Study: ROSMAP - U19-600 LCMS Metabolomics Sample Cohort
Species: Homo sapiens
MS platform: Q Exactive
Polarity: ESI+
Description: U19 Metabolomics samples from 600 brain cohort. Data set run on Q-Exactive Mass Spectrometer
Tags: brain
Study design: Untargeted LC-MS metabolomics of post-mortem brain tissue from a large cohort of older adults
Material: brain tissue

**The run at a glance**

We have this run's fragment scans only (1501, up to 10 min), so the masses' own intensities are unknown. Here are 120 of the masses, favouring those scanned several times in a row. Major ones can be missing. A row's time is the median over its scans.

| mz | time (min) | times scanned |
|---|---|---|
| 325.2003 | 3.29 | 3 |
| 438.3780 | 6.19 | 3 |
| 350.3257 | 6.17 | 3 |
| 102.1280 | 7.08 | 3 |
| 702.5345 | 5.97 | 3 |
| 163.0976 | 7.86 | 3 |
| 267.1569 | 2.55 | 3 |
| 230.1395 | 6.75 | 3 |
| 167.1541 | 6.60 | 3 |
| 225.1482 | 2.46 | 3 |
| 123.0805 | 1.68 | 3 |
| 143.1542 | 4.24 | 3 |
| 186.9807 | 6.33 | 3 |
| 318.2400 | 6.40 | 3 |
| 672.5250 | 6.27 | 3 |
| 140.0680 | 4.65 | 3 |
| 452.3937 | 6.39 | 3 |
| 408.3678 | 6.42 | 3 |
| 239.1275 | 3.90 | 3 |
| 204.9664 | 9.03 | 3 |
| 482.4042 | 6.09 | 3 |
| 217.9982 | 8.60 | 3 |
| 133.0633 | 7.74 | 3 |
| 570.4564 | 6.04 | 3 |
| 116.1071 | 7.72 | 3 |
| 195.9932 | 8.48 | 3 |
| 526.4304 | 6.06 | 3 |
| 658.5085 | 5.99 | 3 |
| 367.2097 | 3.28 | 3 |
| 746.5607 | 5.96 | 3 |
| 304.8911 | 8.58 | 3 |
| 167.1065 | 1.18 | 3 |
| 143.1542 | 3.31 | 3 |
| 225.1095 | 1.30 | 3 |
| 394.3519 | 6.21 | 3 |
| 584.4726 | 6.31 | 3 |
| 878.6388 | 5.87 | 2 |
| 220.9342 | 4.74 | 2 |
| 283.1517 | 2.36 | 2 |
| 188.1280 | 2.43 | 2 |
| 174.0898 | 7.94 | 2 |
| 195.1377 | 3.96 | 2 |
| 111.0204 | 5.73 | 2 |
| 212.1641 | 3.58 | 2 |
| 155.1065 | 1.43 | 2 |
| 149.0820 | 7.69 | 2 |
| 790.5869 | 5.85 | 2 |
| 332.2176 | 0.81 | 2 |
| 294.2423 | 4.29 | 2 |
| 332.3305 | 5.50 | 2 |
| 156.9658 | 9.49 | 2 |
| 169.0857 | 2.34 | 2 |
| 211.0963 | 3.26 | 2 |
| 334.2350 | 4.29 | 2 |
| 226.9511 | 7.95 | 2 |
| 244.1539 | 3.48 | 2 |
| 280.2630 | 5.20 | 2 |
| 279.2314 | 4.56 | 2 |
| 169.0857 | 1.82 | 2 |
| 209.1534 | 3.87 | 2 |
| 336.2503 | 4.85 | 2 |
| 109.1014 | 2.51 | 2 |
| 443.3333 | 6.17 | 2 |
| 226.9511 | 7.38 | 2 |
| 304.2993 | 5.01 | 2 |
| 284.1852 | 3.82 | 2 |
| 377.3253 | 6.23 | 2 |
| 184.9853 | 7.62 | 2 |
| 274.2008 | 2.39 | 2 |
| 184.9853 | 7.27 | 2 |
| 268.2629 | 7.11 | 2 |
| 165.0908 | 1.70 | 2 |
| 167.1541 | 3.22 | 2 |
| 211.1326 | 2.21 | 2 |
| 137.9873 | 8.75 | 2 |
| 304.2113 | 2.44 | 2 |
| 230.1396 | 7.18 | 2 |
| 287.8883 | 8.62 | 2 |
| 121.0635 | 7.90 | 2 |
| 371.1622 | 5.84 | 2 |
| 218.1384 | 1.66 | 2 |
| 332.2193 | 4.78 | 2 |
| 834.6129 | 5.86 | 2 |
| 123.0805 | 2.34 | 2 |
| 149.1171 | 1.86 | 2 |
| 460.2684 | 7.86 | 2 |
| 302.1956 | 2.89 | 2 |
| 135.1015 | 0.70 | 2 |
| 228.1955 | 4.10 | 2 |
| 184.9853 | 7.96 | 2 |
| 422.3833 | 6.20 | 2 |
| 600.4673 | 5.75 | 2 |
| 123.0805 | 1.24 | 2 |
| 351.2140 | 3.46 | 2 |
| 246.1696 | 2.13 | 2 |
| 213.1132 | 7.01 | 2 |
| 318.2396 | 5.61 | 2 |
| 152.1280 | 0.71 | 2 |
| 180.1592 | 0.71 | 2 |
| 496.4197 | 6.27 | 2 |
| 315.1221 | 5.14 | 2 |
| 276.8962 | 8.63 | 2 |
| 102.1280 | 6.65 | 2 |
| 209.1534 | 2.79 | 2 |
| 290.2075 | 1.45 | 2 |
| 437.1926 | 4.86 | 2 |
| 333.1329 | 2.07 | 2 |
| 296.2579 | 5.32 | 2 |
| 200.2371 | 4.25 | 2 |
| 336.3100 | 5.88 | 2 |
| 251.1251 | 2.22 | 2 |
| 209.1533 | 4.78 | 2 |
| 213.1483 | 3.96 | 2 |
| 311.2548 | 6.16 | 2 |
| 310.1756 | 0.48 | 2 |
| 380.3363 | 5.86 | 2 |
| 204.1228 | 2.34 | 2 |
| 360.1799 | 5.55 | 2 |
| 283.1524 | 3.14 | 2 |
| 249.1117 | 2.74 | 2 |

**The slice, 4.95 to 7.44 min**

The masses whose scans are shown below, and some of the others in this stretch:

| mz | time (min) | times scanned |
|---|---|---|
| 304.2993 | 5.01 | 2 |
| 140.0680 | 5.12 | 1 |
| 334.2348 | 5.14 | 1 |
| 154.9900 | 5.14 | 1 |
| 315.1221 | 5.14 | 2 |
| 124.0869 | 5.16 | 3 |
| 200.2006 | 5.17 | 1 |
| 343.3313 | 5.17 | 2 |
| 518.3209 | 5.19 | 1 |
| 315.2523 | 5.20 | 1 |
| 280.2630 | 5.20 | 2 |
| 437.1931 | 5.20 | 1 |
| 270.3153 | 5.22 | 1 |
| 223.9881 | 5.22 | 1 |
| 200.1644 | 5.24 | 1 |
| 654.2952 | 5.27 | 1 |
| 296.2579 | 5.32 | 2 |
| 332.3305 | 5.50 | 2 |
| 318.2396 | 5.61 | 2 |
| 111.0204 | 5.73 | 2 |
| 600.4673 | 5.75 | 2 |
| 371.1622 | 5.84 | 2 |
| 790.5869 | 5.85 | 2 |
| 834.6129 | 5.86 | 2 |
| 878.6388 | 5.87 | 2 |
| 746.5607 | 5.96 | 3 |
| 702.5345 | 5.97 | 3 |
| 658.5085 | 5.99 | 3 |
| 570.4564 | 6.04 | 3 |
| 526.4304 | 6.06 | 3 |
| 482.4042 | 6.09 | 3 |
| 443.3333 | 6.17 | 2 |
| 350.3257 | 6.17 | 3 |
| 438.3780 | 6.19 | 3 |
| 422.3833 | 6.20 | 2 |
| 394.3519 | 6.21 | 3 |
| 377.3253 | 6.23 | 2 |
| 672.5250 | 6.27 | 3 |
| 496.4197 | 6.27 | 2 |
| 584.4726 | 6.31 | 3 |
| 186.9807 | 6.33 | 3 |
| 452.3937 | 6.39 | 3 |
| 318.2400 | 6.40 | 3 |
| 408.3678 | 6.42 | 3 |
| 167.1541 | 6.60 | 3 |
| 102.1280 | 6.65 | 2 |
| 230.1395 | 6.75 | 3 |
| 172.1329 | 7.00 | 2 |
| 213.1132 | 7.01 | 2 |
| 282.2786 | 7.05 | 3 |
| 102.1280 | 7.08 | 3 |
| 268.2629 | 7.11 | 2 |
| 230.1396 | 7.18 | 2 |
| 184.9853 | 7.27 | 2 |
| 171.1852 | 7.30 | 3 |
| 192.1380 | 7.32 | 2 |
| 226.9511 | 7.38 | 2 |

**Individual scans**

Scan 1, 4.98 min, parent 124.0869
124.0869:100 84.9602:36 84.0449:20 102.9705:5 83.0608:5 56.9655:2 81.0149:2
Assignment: Ion formula probably C6H10N3+. A better scan would help confirm this.

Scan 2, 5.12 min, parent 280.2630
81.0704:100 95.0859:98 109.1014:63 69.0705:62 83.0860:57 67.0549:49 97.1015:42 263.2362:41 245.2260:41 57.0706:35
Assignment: Losses from the precursor: NH3 to 263.2362, H2O + NH3 to 245.2260. Tentatively the lipid FA 18:2 amide (C18H33NO, [M+H]+). (p = 0.66)

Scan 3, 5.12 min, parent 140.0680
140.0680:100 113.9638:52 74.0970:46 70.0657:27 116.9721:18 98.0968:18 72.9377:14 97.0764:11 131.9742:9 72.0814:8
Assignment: Unassigned.

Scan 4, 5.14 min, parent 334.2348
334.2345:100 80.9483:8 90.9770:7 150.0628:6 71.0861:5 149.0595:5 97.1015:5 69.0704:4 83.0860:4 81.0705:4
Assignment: Ion formula C18H33NNaO3+; adduct and structure open. This ion alone may not settle the call.

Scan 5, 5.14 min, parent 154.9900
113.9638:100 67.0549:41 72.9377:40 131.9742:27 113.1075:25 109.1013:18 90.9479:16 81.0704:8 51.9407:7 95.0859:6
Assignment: Reads as iron adduct ion (FeC4H7N2O+). (p = 0.94)

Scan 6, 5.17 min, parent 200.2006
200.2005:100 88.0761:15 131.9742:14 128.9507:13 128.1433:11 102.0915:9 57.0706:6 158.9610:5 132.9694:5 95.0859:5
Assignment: C12H26NO+; most likely C12H25NO as [M+H]+. No structure assigned.

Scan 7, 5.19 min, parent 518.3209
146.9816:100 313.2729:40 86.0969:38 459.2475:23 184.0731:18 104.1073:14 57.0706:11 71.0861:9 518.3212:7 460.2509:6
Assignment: Losses from the precursor: C3H9N to 459.2475. Probably LPC 16:0, C24H50NO7P, as [M+Na]+. (p = 0.71)

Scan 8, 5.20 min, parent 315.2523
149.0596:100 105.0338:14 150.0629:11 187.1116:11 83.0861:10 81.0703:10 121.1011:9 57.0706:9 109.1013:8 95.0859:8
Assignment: Ion formula C18H35O4+; adduct and structure open.

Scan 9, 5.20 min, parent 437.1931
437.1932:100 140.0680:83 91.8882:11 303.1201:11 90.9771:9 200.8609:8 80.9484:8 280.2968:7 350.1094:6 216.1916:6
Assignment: Ion formula probably C24H30NaO6+. This ion alone may not settle the call.

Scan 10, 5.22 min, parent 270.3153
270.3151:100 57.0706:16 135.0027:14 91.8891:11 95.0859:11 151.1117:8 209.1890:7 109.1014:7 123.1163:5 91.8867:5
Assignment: Ion formula probably C18H40N+. This spectrum alone may not be enough to confirm it.

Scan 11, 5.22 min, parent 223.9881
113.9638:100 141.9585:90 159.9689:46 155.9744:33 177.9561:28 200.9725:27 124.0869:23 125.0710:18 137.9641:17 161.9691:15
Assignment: Likely inorganic or metal-containing ion. (p = 0.80)

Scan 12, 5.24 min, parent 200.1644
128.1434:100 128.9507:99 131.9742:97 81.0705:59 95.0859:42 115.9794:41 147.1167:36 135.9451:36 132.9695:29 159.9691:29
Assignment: Ion formula probably C11H22NO2+. Some main peaks are unassigned, so the spectrum may be mixed.

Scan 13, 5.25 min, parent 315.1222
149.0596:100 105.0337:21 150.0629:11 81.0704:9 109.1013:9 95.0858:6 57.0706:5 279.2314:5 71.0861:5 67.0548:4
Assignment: Likely Diethylene glycol dibenzoate, O=C(OCCOCCOC(=O)c1ccccc1)c1ccccc1 (C18H18O5, [M+H]+). (p = 0.81).
Ranked candidates for C18H18O5 [M+H]+:
Diethylene glycol dibenzoate, O=C(OCCOCCOC(=O)c1ccccc1)c1ccccc1 81%
none of these 19%

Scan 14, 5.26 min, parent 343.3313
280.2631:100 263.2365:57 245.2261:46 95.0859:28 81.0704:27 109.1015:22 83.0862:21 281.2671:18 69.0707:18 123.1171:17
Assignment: Low-mass fragments fit 123.1171 C9H15+, 109.1015 C8H13+, 95.0859 C7H11+. Candidate ion formulas, none certain: C20H43N2O2+, score 0.25.

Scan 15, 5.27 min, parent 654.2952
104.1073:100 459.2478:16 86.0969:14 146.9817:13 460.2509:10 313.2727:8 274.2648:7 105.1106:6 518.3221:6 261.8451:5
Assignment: Low-mass fragments fit 104.1073 C5H14NO+, 86.0969 C5H12N+. Often a marker: 104.1073 (choline); isomers are possible.

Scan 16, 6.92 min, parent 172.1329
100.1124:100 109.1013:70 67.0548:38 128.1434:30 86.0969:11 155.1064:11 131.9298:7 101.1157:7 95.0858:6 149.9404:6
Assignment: Ion formula C9H18NO2+; adduct and structure open. (p = 1.00)

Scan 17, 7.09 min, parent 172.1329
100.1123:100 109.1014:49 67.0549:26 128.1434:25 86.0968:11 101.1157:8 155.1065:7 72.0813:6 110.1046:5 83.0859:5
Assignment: Ion formula C9H18NO2+; adduct and structure open. (p = 1.00)

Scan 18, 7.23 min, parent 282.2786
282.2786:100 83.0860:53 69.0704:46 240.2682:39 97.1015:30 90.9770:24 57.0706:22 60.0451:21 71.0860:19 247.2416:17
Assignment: Ion formula C18H36NO+; adduct and structure open. (p = 1.00)

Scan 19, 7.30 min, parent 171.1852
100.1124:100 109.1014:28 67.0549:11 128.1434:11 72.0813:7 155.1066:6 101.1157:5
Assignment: C10H23N2+; most likely C10H22N2 as [M+H]+. No structure assigned. (p = 0.91)

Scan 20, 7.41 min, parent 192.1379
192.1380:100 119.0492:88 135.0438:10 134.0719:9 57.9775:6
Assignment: Ion formula C12H18NO+; adduct and structure open. (p = 1.00)

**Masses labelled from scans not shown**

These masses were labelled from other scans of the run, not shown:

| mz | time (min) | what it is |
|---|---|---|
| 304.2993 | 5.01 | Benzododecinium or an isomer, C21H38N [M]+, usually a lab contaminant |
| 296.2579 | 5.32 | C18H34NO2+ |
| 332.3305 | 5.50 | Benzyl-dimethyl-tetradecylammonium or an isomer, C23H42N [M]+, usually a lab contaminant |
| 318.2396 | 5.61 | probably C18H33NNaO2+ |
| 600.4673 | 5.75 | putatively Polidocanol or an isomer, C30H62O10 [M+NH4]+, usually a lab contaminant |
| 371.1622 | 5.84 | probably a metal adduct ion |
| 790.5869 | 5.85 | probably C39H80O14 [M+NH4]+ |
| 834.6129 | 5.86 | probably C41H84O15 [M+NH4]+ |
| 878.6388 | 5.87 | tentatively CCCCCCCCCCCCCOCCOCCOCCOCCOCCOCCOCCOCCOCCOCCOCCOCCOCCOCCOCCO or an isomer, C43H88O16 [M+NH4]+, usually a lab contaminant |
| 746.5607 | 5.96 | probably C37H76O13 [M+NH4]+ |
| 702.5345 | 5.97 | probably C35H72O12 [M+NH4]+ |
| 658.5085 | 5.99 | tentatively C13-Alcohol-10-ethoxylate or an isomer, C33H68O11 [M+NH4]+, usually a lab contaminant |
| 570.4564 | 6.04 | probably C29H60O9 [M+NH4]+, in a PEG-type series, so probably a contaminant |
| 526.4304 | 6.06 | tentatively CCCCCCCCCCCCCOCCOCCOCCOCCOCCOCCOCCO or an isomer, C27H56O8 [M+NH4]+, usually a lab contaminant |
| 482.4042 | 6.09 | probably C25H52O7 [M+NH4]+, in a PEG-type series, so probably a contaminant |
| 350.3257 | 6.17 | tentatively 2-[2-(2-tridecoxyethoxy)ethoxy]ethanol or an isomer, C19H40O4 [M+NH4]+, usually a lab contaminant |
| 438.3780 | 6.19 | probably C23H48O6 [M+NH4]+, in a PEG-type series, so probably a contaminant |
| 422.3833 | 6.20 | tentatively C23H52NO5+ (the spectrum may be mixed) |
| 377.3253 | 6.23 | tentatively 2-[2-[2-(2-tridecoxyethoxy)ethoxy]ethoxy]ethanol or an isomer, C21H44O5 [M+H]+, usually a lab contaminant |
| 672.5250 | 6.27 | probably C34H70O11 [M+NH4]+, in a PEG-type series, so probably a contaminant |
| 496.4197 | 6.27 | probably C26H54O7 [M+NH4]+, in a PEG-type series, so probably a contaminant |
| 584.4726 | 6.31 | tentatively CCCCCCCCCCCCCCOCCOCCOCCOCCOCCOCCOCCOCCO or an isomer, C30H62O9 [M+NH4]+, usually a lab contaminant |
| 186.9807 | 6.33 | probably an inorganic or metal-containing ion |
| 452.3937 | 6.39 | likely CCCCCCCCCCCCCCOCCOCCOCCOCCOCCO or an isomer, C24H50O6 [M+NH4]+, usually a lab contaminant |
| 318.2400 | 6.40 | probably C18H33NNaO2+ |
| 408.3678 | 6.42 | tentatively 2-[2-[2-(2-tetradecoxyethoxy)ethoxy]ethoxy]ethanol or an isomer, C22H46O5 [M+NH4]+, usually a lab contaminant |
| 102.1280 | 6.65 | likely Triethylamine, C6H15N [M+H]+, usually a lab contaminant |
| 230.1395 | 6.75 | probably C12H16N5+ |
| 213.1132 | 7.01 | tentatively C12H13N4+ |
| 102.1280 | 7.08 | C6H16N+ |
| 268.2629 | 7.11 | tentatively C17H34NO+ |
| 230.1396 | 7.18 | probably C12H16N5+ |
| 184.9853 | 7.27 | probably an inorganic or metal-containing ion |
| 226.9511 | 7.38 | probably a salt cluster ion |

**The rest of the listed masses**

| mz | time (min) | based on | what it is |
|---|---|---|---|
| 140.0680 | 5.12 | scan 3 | unassigned |
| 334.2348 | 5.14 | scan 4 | probably C18H33NNaO3+ |
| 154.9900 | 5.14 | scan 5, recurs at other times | probably an iron adduct ion (perhaps background, or a peak's tail) |
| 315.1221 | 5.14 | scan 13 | likely Diethylene glycol dibenzoate, C18H18O5 [M+H]+, usually a lab contaminant |
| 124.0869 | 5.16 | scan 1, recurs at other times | tentatively C6H10N3+ (perhaps background, or a peak's tail) |
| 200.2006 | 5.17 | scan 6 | probably C12H25NO [M+H]+ |
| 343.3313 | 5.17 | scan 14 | unassigned |
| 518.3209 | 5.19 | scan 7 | likely LPC 16:0, C24H50NO7P [M+Na]+ |
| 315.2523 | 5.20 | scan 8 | probably C18H35O4+ |
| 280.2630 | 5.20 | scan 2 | tentatively FA 18:2 amide, C18H33NO [M+H]+ |
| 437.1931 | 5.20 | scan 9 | tentatively C24H30NaO6+ |
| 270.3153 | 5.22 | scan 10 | tentatively C18H40N+ |
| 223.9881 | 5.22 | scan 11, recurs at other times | probably an inorganic or metal-containing ion (perhaps background, or a peak's tail) |
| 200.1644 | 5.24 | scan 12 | tentatively C11H22NO2+ (the spectrum may be mixed) |
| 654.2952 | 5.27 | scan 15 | unassigned |
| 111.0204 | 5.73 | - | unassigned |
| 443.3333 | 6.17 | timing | probably [M+Na]+ of the molecule that gives 438.3780 (C23H48O6), in a PEG-type series, so probably a contaminant |
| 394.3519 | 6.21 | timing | probably [M+NH4]+ of the molecule that gives 377.3253 (C21H44O5), usually a lab contaminant |
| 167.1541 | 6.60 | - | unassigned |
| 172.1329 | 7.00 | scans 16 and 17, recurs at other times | C9H18NO2+ (perhaps background, or a peak's tail) |
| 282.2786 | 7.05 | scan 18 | C18H36NO+ |
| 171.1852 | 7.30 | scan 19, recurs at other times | probably C10H22N2 [M+H]+ (perhaps background, or a peak's tail) |
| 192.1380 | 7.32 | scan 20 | C12H18NO+ |

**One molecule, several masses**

- At 6.19 min, 2 masses probably come from one molecule, C23H48O6, in a PEG-type series, so probably a contaminant: 438.3780 [M+NH4]+ and 443.3333 [M+Na]+.
- At 6.23 min, 2 masses probably come from one molecule, tentatively 2-[2-[2-(2-tridecoxyethoxy)ethoxy]ethoxy]ethanol or an isomer (C21H44O5), usually a lab contaminant: 377.3253 [M+H]+ and 394.3519 [M+NH4]+.